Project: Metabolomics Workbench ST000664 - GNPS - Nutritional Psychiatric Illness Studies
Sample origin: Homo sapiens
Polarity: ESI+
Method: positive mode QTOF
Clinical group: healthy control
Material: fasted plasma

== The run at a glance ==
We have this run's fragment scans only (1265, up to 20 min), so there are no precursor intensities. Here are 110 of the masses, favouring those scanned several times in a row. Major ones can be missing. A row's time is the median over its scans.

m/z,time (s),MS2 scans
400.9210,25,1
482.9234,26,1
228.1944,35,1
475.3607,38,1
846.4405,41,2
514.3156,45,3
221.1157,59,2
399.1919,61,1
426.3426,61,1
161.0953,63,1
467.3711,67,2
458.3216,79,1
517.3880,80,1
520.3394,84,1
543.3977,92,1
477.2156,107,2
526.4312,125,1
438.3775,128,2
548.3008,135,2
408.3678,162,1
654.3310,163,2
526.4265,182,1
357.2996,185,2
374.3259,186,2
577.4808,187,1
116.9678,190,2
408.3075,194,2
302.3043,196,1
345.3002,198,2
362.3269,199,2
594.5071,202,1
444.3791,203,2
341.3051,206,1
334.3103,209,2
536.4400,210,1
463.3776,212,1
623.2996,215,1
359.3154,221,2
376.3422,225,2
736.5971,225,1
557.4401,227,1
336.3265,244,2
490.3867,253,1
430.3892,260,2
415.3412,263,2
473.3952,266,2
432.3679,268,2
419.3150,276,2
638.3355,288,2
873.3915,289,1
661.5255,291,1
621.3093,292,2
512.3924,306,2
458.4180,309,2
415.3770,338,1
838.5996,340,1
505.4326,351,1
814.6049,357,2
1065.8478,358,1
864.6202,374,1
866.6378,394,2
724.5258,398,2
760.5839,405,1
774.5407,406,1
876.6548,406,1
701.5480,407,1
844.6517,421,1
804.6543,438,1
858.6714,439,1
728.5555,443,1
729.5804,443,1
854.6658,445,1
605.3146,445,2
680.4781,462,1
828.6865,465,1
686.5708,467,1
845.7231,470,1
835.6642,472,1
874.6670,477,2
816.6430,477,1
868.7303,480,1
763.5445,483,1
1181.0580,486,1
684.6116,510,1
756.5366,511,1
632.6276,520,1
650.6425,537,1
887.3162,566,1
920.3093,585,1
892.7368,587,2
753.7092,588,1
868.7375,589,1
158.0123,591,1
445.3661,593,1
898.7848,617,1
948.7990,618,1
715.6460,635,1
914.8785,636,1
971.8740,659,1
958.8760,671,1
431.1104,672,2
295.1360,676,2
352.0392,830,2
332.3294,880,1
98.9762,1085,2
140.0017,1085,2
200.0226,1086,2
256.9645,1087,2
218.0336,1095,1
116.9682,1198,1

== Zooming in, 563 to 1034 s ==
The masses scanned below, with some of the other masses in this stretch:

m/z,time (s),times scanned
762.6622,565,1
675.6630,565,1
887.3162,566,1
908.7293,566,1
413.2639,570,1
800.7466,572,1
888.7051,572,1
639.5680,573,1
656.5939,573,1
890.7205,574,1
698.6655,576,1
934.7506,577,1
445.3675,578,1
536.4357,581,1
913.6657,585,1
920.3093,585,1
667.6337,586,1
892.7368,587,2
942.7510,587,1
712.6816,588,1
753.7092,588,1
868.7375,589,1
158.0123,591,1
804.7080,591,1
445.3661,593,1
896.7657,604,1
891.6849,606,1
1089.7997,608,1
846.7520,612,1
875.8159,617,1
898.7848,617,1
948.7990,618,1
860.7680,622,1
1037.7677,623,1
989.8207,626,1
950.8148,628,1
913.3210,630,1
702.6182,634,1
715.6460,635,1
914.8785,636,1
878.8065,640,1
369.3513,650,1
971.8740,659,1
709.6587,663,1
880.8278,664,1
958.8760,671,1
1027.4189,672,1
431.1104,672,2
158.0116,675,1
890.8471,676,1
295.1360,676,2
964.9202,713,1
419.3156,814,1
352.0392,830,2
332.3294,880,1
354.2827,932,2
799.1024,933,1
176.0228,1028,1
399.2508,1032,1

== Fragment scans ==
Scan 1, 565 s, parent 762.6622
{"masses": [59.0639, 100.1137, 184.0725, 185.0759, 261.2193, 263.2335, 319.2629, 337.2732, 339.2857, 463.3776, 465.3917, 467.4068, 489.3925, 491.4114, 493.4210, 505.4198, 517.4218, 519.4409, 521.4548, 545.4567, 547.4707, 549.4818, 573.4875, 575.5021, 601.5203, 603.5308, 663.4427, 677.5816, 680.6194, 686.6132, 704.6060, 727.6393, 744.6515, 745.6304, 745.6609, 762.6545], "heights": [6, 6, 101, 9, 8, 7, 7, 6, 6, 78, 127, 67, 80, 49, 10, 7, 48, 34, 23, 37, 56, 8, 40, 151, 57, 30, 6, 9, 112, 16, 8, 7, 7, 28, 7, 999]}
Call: Level 4: C47H88NO6+.
Peaks:
- 319.2629 = C21H35O2+
- 337.2732 = C21H37O3+
- 463.3776 = C29H51O4+
- 465.3917 = C29H53O4+
- 489.3925 = C31H53O4+
- 491.4114 = C31H55O4+
- 519.4409 = C33H59O4+
- 521.4548 = C33H61O4+
- 545.4567 = C35H61O4+
- 547.4707 = C35H63O4+
- 573.4875 = C37H65O4+
- 575.5021 = C37H67O4+
- 601.5203 = C39H69O4+
- 680.6194 = C42H82NO5+
- 686.6132 = C44H80NO4+
- 744.6515 = C47H86NO5+
- 762.6545 = C47H88NO6+ precursor

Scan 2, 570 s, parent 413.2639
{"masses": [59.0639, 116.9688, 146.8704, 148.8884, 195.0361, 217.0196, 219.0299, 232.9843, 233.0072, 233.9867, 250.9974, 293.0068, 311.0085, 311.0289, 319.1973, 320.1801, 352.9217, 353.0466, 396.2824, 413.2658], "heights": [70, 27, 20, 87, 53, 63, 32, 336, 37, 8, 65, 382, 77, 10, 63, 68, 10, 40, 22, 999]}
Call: Ion formula probably C24H38NaO4+.

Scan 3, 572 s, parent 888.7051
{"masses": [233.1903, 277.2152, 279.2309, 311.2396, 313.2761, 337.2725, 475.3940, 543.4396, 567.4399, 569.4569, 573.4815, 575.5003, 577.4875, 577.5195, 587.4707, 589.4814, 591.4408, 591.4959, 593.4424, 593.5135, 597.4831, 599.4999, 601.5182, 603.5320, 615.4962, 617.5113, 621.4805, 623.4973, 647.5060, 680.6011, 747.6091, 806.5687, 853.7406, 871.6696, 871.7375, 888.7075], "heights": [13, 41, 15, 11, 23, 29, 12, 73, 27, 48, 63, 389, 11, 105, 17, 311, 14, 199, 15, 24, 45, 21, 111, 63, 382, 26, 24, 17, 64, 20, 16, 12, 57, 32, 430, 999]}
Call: The ion is C57H94NO6+. Class: Glycerolipids.
Peaks:
- 277.2152 = C18H29O2+
- 313.2761 = C19H37O3+
- 337.2725 = C21H37O3+
- 543.4396 = C35H59O4+
- 567.4399 = C37H59O4+
- 569.4569 = C37H61O4+
- 577.5195 = C37H69O4+
- 589.4814 = C37H65O5+
- 591.4959 = C37H67O5+
- 601.5182 = C39H69O4+
- 603.5320 = C39H71O4+
- 615.4962 = C39H67O5+
- 617.5113 = C39H69O5+
- 647.5060 = C43H67O4+
- 680.6011 = C45H78NO3+
- 888.7075 = C57H94NO6+ precursor

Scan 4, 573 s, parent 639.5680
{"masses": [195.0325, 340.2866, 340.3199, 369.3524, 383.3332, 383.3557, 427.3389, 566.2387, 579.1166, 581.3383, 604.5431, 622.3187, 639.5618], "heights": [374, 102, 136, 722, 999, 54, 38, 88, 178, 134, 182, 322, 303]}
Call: Likely formula C43H74O3 ([M+H]+, ion C43H75O3+). Class: Steroids and steroid derivatives.
Candidates for C43H74O3 [M+H]+, with the chance of each:
- CCCCCCCCCCCCCCCC(=O)OC1CCC2(C)C(=CC(=O)C3C2CCC2(C)C(C(C)CCCC(C)C)CCC32)C1 (in silico) 0.11
- CCCCCCCCCCCCCCCC(=O)OC1CCC2(C)C(CCC3=C4C(=O)CC(C(C)CCCC(C)C)C4(C)CCC32)C1 0.06
- CCCCCCCCCCCCCCCC(=O)OC1CCC2(C)C(=CCC3C2CCC2(C)C(C(C)C(=O)CCC(C)C)CCC32)C1 0.04
- other 0.79
Peaks:
- 369.3524 = C27H45+
- 383.3332 = C27H43O+
- 383.3557 = C24H47O3+

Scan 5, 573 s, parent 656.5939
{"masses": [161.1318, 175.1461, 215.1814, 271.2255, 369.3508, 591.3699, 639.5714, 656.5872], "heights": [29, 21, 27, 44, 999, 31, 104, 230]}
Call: Comes out with scan 4, and the two masses fit one molecule, C43H74O3, as [M+H]+ there and [M+NH4]+ here. The ion is then C43H78NO3+.
Peaks:
- 369.3508 = C27H45+
- 639.5714 = C43H75O3+

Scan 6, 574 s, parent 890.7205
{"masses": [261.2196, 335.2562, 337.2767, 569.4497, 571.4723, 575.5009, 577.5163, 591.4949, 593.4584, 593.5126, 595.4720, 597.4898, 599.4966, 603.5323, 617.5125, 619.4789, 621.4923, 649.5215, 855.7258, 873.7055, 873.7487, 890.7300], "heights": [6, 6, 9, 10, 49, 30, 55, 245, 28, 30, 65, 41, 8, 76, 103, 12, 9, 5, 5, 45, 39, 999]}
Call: Level 3: TG 54:9 | C57H92O6 | [M+NH4]+.
Peaks:
- 571.4723 = C37H63O4+
- 575.5009 = C37H67O4+
- 593.4584 = C39H61O4+
- 593.5126 = C37H69O5+
- 595.4720 = C39H63O4+
- 597.4898 = C39H65O4+
- 603.5323 = C39H71O4+
- 617.5125 = C39H69O5+
- 890.7300 = C57H96NO6+ precursor

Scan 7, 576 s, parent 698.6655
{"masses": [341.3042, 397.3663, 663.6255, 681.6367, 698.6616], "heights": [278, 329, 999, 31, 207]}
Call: Fragments are those of a diacylglycerol. Mass fits DG 18:0_22:0, C43H84O5, as [M+NH4]+.
Peaks:
- 341.3042 = C21H41O3+
- 397.3663 = C25H49O3+
- 663.6255 = C43H83O4+
- 698.6616 = C43H88NO5+ precursor

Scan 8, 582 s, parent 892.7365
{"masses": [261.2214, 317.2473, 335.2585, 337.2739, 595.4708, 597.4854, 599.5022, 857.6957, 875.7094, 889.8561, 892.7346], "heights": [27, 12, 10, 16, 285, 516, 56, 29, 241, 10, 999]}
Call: triacylglycerol; TG 54:8; C57H94O6; [M+NH4]+. Only the total of carbons and double bonds is known.
Peaks:
- 261.2214 = C18H29O+
- 595.4708 = C39H63O4+
- 597.4854 = C39H65O4+
- 599.5022 = C39H67O4+
- 875.7094 = C57H95O6+
- 892.7346 = C57H98NO6+ precursor

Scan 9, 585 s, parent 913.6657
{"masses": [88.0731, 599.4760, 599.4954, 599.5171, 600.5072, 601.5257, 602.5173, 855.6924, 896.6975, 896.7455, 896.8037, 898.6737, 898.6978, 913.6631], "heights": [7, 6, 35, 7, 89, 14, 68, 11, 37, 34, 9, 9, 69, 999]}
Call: Comes out with scan 8, and the two masses fit one molecule, C57H94O6, as [M+NH4]+ there and [M+K]+ here. So this ion is probably C57H94KO6+.
Peaks:
- 599.4954 = C41H68K+
- 600.5072 = C41H69K+•
- 602.5173 = C41H71K+•
- 855.6924 = C57H91O5+
- 913.6631 = C57H94KO6+ precursor

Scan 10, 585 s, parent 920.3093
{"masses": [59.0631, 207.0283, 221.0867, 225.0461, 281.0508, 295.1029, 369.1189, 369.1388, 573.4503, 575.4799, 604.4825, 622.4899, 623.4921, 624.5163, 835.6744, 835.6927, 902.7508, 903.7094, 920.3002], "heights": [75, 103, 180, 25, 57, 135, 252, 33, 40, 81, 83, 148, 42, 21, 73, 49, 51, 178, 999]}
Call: Likely siloxane background ion. This scan alone may not settle the call.

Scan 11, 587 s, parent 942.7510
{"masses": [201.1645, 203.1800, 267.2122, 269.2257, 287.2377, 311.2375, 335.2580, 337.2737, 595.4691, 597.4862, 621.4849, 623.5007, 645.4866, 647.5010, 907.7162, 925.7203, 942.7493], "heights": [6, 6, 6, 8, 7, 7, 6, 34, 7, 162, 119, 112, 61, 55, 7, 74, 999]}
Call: The ion is C61H100NO6+. Class: Glycerolipids.
Peaks:
- 269.2257 = C20H29+
- 287.2377 = C20H31O+
- 311.2375 = C22H31O+
- 337.2737 = C21H37O3+
- 597.4862 = C39H65O4+
- 621.4849 = C41H65O4+
- 623.5007 = C41H67O4+
- 645.4866 = C43H65O4+
- 647.5010 = C43H67O4+
- 907.7162 = C61H95O5+
- 942.7493 = C61H100NO6+ precursor

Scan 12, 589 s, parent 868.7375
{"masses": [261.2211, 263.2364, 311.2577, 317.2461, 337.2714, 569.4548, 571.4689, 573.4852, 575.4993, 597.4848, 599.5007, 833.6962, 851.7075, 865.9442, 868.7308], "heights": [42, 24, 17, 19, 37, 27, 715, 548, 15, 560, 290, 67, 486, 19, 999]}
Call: Level 4: C55H98NO6+.
Peaks:
- 261.2211 = C18H29O+
- 573.4852 = C37H65O4+
- 599.5007 = C39H67O4+
- 868.7308 = C55H98NO6+ precursor

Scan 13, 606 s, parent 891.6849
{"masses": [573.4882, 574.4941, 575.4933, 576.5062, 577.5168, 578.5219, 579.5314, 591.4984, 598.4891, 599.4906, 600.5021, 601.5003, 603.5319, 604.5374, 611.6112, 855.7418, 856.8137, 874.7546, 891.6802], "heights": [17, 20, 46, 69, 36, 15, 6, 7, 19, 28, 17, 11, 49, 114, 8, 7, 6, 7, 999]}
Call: Ion formula probably C55H96KO6+.
Peaks:
- 573.4882 = C37H65O4+
- 574.4941 = C37H66O4+•
- 575.4933 = C39H68K+
- 576.5062 = C39H69K+•
- 577.5168 = C37H69O4+
- 579.5314 = C39H72K+
- 591.4984 = C37H67O5+
- 598.4891 = C41H67K+•
- 600.5021 = C41H69K+•
- 601.5003 = C37H70KO3+
- 604.5374 = C41H73K+•
- 611.6112 = C43H79O+
- 891.6802 = C55H96KO6+ precursor

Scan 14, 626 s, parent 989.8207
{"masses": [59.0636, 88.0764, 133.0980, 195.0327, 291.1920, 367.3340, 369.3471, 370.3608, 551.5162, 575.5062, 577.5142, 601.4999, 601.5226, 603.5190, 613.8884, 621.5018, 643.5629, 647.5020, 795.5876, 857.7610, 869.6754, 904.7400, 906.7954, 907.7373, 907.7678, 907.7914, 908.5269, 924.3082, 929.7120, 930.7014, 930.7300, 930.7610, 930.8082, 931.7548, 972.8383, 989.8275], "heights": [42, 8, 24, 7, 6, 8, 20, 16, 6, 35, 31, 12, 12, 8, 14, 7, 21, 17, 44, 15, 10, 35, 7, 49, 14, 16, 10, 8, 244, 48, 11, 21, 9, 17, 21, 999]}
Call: Ion formula probably C63H109N2O6+. Another ion of the same compound would help confirm this.

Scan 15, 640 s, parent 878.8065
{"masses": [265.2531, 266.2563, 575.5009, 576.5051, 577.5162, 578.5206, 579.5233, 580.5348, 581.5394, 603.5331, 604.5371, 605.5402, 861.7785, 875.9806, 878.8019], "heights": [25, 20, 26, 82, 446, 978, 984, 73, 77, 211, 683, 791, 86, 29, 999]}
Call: Ion formula probably C55H106NO6+. The selected precursor is its M+2 isotope peak.

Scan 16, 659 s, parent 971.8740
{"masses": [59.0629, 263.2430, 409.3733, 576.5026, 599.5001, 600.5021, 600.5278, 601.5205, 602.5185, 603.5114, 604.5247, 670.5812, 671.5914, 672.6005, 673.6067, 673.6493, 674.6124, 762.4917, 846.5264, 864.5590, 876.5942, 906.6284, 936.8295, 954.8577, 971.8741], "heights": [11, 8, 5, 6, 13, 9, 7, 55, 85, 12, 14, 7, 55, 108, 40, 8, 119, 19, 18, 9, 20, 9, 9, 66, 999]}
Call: Ion formula probably C62H116NO6+. The selected precursor is its M+1 isotope peak.

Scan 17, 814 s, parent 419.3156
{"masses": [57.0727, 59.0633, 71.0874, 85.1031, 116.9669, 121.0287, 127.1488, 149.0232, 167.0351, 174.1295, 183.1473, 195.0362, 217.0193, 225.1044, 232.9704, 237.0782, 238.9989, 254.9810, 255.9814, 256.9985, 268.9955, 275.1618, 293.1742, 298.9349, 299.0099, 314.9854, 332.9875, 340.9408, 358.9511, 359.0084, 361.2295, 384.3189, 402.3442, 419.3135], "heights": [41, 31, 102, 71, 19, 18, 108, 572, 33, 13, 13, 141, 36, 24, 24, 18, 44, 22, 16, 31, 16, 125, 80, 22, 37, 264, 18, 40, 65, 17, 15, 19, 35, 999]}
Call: Likely Diisononyl phthalate, CC(C)CCCCCCOC(=O)c1ccccc1C(=O)OCCCCCCC(C)C or a close isomer (C26H42O4, [M+H]+).

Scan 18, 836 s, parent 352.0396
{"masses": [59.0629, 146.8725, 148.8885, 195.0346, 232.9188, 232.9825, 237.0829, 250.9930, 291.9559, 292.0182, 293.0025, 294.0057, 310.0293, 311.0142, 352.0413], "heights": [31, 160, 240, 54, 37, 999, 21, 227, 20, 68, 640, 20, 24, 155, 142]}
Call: Candidate ion formulas, none certain: C16H15ClNO4S+ 0.19. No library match.

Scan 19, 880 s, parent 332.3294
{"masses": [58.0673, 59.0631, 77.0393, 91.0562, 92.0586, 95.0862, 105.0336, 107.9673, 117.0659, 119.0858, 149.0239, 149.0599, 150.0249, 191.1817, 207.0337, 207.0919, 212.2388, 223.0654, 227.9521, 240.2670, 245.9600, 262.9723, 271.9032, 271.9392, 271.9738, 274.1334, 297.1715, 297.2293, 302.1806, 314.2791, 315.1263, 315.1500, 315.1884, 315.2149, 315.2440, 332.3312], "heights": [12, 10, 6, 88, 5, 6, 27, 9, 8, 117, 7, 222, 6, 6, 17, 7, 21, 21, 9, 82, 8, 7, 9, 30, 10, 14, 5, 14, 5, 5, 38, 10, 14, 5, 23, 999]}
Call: Ion formula probably C23H42N+. The call may need more than this one scan.

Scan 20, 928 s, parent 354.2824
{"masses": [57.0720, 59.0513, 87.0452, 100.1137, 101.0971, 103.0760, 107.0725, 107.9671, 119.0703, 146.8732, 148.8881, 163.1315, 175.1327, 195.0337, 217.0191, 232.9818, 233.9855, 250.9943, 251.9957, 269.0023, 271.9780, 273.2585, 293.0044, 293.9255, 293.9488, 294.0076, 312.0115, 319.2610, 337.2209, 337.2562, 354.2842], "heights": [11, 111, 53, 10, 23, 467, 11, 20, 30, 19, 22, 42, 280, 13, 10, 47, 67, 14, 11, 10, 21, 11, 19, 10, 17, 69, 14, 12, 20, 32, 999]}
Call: Small ions: 119.0703 C5H11O3+, 87.0452 C4H7O2+. Formula: undetermined. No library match.

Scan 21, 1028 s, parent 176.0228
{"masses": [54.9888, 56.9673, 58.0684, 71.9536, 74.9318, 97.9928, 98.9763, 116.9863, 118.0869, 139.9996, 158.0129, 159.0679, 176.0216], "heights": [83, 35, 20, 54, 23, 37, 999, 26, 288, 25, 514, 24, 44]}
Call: Losses from the precursor: H2O to 158.0129. Formula: undetermined. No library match.

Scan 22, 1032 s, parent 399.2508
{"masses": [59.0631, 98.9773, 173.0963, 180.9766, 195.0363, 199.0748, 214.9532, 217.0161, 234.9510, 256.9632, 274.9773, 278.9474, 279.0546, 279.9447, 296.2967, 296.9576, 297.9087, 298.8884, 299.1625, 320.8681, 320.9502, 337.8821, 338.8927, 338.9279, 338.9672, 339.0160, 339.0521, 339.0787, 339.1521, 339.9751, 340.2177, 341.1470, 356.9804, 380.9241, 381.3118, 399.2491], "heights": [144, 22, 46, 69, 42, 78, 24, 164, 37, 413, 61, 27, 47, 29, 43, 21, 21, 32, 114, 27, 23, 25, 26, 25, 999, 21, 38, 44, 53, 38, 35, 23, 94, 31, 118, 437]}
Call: Ion formula probably C18H40O7P+. Some main peaks are unassigned, so the spectrum may be mixed.

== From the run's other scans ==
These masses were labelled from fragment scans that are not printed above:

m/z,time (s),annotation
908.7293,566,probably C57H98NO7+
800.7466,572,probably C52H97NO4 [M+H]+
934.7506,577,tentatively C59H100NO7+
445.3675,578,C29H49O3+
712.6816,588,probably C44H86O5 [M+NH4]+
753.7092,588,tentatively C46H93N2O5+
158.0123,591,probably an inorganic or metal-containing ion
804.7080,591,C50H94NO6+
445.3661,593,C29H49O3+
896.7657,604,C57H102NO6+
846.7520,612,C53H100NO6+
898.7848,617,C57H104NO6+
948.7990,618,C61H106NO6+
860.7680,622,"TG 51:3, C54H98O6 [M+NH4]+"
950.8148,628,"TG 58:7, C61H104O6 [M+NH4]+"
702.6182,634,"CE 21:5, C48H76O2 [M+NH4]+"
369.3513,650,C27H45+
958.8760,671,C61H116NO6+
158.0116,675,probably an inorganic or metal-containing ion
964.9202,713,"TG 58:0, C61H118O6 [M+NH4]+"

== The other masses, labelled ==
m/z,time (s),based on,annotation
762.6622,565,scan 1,C47H88NO6+
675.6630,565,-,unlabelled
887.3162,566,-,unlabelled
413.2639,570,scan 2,tentatively C24H38NaO4+
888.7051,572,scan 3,C57H94NO6+
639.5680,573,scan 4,probably C43H74O3 [M+H]+
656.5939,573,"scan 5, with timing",probably [M+NH4]+ of the molecule that gives 639.5680 (C43H74O3)
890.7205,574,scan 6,"TG 54:9, C57H92O6 [M+NH4]+"
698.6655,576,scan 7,"DG 18:0_22:0, C43H84O5 [M+NH4]+"
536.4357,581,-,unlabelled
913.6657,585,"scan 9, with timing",probably [M+K]+ of the molecule that gives 892.7368 (TG 54:8)
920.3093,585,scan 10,probably a siloxane background ion
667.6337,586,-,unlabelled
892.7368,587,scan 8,"TG 54:8, C57H94O6 [M+NH4]+"
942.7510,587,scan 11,C61H100NO6+
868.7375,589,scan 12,C55H98NO6+
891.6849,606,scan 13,tentatively C55H96KO6+
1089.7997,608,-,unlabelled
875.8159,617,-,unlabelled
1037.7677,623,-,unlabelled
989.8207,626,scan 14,tentatively C63H109N2O6+
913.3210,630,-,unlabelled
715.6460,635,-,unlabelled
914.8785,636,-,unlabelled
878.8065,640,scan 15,perhaps an isotope peak of C55H106NO6+
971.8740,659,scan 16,perhaps an isotope peak of C62H116NO6+
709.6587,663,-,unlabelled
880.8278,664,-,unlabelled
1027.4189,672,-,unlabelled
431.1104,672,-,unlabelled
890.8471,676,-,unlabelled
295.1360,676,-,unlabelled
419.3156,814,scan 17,"likely Diisononyl phthalate or an isomer, C26H42O4 [M+H]+, usually a lab contaminant"
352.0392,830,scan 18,unlabelled
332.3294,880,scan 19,tentatively C23H42N+
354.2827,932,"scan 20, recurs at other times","unlabelled (perhaps background, or a peak's tail)"
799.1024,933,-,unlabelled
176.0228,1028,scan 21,unlabelled
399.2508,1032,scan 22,tentatively C18H40O7P+ (the spectrum may be mixed)

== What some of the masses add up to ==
- At 573 s, 2 masses probably come from one molecule, C43H74O3: 639.5680 [M+H]+ and 656.5939 [M+NH4]+.
- At 587 s, 2 masses probably come from one molecule, TG 54:8 (C57H94O6): 892.7368 [M+NH4]+ and 913.6657 [M+K]+.